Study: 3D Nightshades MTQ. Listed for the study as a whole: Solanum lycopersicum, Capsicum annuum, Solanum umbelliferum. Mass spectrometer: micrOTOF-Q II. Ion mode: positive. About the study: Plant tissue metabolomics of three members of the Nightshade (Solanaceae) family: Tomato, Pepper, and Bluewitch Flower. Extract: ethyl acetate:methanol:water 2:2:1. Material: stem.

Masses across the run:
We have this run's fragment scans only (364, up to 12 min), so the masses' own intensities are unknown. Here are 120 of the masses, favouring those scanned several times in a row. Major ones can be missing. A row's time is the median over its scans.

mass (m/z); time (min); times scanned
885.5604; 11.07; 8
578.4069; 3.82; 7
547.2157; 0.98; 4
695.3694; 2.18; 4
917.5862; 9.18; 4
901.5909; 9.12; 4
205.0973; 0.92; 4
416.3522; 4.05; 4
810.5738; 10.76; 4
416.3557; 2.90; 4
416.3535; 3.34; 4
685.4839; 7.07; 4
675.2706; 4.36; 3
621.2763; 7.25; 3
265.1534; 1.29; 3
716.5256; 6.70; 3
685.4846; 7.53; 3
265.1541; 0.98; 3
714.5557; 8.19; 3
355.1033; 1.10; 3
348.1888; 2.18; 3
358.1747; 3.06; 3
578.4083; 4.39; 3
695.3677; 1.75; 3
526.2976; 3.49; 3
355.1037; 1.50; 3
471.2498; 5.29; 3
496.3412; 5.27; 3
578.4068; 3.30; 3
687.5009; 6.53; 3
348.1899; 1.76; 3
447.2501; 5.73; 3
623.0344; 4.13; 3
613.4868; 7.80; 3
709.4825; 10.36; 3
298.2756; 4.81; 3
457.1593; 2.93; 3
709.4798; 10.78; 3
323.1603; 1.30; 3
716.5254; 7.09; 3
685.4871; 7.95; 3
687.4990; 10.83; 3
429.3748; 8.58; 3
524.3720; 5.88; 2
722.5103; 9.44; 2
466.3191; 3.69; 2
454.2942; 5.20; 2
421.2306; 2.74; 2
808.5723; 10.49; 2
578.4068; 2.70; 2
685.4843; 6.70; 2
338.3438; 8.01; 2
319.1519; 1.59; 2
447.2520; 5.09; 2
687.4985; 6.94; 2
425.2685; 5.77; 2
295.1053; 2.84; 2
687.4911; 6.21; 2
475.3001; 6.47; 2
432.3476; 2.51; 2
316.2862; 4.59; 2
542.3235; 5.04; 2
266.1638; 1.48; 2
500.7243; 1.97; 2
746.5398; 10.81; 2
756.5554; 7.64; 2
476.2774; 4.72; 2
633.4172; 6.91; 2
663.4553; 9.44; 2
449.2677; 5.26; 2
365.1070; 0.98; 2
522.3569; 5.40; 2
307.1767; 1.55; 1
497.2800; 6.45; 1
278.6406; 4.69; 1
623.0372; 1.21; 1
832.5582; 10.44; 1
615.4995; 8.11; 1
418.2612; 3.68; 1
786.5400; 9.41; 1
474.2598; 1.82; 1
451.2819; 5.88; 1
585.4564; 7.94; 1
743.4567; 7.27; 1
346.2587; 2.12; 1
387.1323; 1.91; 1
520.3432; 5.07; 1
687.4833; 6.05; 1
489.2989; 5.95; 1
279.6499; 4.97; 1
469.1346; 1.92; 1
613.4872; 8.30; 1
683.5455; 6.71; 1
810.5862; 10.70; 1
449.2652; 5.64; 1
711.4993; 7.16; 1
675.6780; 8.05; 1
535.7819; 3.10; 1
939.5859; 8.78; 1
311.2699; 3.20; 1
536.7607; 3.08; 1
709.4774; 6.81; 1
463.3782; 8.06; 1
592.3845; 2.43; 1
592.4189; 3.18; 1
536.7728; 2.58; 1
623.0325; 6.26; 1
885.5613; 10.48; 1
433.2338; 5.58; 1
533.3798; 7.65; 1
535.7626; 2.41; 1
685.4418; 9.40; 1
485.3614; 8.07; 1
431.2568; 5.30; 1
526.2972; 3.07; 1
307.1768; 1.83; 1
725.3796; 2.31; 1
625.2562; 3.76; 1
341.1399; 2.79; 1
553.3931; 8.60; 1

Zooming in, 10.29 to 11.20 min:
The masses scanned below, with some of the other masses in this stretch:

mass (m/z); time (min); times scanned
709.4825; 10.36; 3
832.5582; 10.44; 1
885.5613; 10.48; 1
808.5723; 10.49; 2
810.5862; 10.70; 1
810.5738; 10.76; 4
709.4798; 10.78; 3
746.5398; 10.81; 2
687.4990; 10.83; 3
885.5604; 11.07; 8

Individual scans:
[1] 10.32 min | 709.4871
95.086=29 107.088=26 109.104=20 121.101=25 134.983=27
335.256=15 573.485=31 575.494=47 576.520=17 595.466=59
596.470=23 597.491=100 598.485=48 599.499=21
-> Ion formula probably C38H71NaO8P+. A better scan would help confirm this.
Annotated peaks: 95.086 = C7H11+; 121.101 = C9H13+; 134.983 = C3H4O4P+; 599.499 = C37H68NaO4+

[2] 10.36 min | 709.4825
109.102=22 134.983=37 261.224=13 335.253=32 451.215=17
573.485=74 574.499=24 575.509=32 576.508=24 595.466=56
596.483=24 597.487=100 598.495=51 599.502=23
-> Ion formula probably C40H70O8P+.
Chance of each structure for C40H69O8P [M+H]+: CCC=CCC=CCC=CCCCCCCCC(=O)OC(COC(=O)CCCCCCCC=CCC=CCCCCC)COP(=O)(O)OC, p=16%; CCC=CCC=CCC=CCCCCCC(=O)OC(COC(=O)CCCCCCCCCC=CCC=CCCCCC)COP(=O)(O)OC, p=8%; CCC=CCC=CCC=CCC=CCCCCCCC(=O)OC(COC(=O)CCCCCCCC=CCCCCCC)COP(=O)(O)OC, p=8%; CCC=CCC=CCC=CCC=CCCCCCCCCC(=O)OC(COC(=O)CCCCCCCC=CCCCC)COP(=O)(O)OC, p=8%; CCC=CCC=CCC=CCCCCCCCCCC(=O)OC(COC(=O)CCCCCCCC=CCC=CCCC)COP(=O)(O)OC, p=7%; not listed, p=53%
Annotated peaks: 109.102 = C8H13+; 134.983 = C3H4O4P+; 335.253 = C21H35O3+; 573.485 = C37H65O4+; 597.487 = C39H65O4+; 599.502 = C39H67O4+

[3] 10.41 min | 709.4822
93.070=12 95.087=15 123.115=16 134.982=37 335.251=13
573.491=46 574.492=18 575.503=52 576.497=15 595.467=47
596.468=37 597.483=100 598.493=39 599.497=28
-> Ion formula probably C38H71NaO8P+. A better scan would help confirm this.
Annotated peaks: 93.070 = C7H9+

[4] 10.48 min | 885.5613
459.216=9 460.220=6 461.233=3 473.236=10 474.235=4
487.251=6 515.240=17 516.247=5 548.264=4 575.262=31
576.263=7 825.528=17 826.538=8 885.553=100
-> Ion formula probably C55H73N4O6+.
Annotated peaks: 575.262 = C35H35N4O4+; 825.528 = C53H69N4O4+ (loss of C2H4O2); 885.553 = precursor

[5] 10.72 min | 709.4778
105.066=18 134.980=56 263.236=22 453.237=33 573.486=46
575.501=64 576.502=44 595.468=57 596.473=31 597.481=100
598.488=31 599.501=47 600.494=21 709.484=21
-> Tentatively CCCCCC=CCC=CCCCCCCCC(=O)OC(COC(=O)CCCCCCCCCCCCCCC)COP(=O)(O)OC or a related isomer (C38H71O8P, [M+Na]+).
Chance of each structure for C38H71O8P [M+Na]+: CCCCCC=CCC=CCCCCCCCC(=O)OC(COC(=O)CCCCCCCCCCCCCCC)COP(=O)(O)OC, p=24%; CCCC=CCC=CCCCCCCCC(=O)OC(COC(=O)CCCCCCCCCCCCCCCCC)COP(=O)(O)OC, p=5%; not listed, p=71%
Annotated peaks: 134.980 = CH5NaO4P+; 453.237 = C22H39NaO6P+; 599.501 = C37H68NaO4+

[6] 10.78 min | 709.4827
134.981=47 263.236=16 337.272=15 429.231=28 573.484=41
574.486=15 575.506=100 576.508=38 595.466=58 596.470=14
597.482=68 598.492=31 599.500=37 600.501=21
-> Ion formula probably C38H71NaO8P+.
Chance of each structure for C38H71O8P [M+Na]+: CCCCCC=CCC=CCCCCCCCC(=O)OC(COC(=O)CCCCCCCCCCCCCCC)COP(=O)(O)OC, p=29%; CCCCCCC=CCC=CCCCCCCCC(=O)OC(COC(=O)CCCCCCCCCCCCCC)COP(=O)(O)OC, p=4%; CCCCCC=CCC=CCCCCCCCC(=O)OCC(COP(=O)(O)OC)OC(=O)CCCCCCCCCCCCCCC (in silico), p=3%; CCCCC=CCC=CCCCCCCCC(=O)OC(COC(=O)CCCCCCCCCCCCCCCC)COP(=O)(O)OC, p=3%; not listed, p=61%
Annotated peaks: 134.981 = CH5NaO4P+; 429.231 = C20H39NaO6P+; 575.506 = C37H67O4+; 599.500 = C37H68NaO4+

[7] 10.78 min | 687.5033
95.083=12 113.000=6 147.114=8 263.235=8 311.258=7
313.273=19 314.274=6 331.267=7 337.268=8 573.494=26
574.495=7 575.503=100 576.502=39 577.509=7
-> Appears at about the same time as scan 5, and together they fit one molecule, C38H71O8P, as [M+Na]+ there and [M+H]+ here. Tentatively CCCCCC=CCC=CCCCCCCCC(=O)OC(COC(=O)CCCCCCCCCCCCCCC)COP(=O)(O)OC or a related isomer (C38H71O8P, [M+H]+). Likely class: Glycerophospholipids.
Annotated peaks: 113.000 = CH6O4P+; 263.235 = C18H31O+; 311.258 = C19H35O3+; 313.273 = C19H37O3+; 573.494 = C34H70O4P+; 575.503 = C37H67O4+

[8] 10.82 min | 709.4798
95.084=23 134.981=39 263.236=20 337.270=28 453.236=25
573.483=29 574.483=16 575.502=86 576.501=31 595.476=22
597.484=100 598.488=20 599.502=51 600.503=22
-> Ion formula C38H71NaO8P+; adduct and structure open. Likely class: Glycerophospholipids. This ion alone may not settle the call.
Annotated peaks: 134.981 = CH5NaO4P+; 453.236 = C22H39NaO6P+; 599.502 = C37H68NaO4+

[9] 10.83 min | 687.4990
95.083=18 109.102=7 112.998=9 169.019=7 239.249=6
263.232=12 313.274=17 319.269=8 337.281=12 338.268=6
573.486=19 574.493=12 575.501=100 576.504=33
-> Appears at about the same time as scan 5, and together they fit one molecule, C38H71O8P, as [M+Na]+ there and [M+H]+ here. Tentatively CCCCCC=CCC=CCCCCCCCC(=O)OC(COC(=O)CCCCCCCCCCCCCCC)COP(=O)(O)OC or a related isomer (C38H71O8P, [M+H]+). Likely class: Glycerophospholipids.
Annotated peaks: 95.083 = C7H11+; 109.102 = C8H13+; 112.998 = CH6O4P+; 313.274 = C19H37O3+; 573.486 = C37H65O4+; 575.501 = C37H67O4+

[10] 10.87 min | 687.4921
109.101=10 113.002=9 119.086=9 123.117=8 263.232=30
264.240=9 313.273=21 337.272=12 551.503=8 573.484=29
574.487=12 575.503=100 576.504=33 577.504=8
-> Comes out with scan 5, and the two masses fit one molecule, C38H71O8P, as [M+Na]+ there and [M+H]+ here. Tentatively CCCCCC=CCC=CCCCCCCCC(=O)OC(COC(=O)CCCCCCCCCCCCCCC)COP(=O)(O)OC or a related isomer (C38H71O8P, [M+H]+).
Annotated peaks: 109.101 = C8H13+; 119.086 = C9H11+; 123.117 = C9H15+; 313.273 = C19H37O3+; 337.272 = C21H37O3+; 551.503 = C35H67O4+; 573.484 = C37H65O4+; 575.503 = C37H67O4+

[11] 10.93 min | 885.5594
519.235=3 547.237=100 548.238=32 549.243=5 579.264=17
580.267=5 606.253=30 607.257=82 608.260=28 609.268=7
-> Likely formula C55H72N4O6 ([M+H]+, ion C55H73N4O6+). Likely class: Tetrapyrroles and derivatives.
Annotated peaks: 547.237 = C33H31N4O4+; 579.264 = C34H35N4O5+; 606.253 = C36H36N3O6+; 607.257 = C35H35N4O6+; 609.268 = C35H37N4O6+

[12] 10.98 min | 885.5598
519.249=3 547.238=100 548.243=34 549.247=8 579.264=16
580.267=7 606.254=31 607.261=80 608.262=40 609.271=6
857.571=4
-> Likely formula C55H72N4O6 ([M+H]+, ion C55H73N4O6+). Likely class: Tetrapyrroles and derivatives.
Annotated peaks: 579.264 = C37H39O6+; 606.254 = C36H36N3O6+; 609.271 = C35H37N4O6+

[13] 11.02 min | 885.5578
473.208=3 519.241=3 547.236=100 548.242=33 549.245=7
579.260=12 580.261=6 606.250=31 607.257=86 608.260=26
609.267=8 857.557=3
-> Likely formula C55H72N4O6 ([M+H]+, ion C55H73N4O6+). Likely class: Tetrapyrroles and derivatives.
Annotated peaks: 547.236 = C33H31N4O4+; 579.260 = C34H35N4O5+; 580.261 = C36H38NO6+; 606.250 = C36H36N3O6+; 607.257 = C35H35N4O6+; 609.267 = C35H37N4O6+

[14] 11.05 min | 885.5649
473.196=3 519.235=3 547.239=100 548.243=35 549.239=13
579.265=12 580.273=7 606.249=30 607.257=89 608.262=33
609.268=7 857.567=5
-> Likely formula C55H72N4O6 ([M+H]+, ion C55H73N4O6+). Likely class: Tetrapyrroles and derivatives.
Annotated peaks: 547.239 = C36H35O5+; 549.239 = C34H33N2O5+; 579.265 = C37H39O6+; 580.273 = C35H38N3O5+; 607.257 = C35H35N4O6+; 609.268 = C35H37N4O6+

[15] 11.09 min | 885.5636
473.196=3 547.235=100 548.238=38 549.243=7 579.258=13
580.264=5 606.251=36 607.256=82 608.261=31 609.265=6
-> Likely formula C55H72N4O6 ([M+H]+, ion C55H73N4O6+).
Annotated peaks: 547.235 = C33H31N4O4+; 579.258 = C34H35N4O5+; 606.251 = C36H36N3O6+; 607.256 = C35H35N4O6+

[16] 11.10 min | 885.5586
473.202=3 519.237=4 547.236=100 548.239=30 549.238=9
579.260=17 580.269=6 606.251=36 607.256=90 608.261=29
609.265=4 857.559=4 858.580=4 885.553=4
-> Likely formula C55H72N4O6 ([M+H]+, ion C55H73N4O6+). Likely class: Tetrapyrroles and derivatives.
Annotated peaks: 519.237 = C32H31N4O3+; 547.236 = C33H31N4O4+; 579.260 = C34H35N4O5+; 580.269 = C36H38NO6+; 606.251 = C36H36N3O6+; 607.256 = C35H35N4O6+; 885.553 = precursor

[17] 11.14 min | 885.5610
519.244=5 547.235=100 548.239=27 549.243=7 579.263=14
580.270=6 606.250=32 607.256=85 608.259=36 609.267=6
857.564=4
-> Likely formula C55H72N4O6 ([M+H]+, ion C55H73N4O6+). Likely class: Tetrapyrroles and derivatives.
Annotated peaks: 519.244 = C30H35N2O6+; 547.235 = C33H31N4O4+; 579.263 = C34H35N4O5+; 580.270 = C36H38NO6+; 606.250 = C36H36N3O6+; 607.256 = C35H35N4O6+; 609.267 = C35H37N4O6+

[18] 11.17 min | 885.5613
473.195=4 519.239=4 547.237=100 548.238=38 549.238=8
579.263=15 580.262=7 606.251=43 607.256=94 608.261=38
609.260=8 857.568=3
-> Likely formula C55H72N4O6 ([M+H]+, ion C55H73N4O6+). Likely class: Tetrapyrroles and derivatives.
Annotated peaks: 519.239 = C32H31N4O3+; 547.237 = C33H31N4O4+; 579.263 = C34H35N4O5+; 580.262 = C36H38NO6+; 606.251 = C36H36N3O6+; 607.256 = C35H35N4O6+

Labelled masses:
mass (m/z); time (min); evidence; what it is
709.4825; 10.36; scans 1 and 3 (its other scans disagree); tentatively C38H71NaO8P+
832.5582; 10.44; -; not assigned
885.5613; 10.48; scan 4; tentatively C55H73N4O6+
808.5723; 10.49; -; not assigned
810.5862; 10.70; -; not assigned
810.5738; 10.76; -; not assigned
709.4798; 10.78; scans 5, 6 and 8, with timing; probably [M+Na]+ of the molecule that gives 687.4990 (C38H71O8P)
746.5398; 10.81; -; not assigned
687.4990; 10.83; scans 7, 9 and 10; tentatively CCCCCC=CCC=CCCCCCCCC(=O)OC(COC(=O)CCCCCCCCCCCCCCC)COP(=O)(O)OC or an isomer, C38H71O8P [M+H]+
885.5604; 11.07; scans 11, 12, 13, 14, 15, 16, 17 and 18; probably C55H72N4O6 [M+H]+

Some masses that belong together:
- At 10.83 min, 2 masses probably come from one molecule, tentatively CCCCCC=CCC=CCCCCCCCC(=O)OC(COC(=O)CCCCCCCCCCCCCCC)COP(=O)(O)OC or an isomer (C38H71O8P): 687.4990 [M+H]+ and 709.4798 [M+Na]+.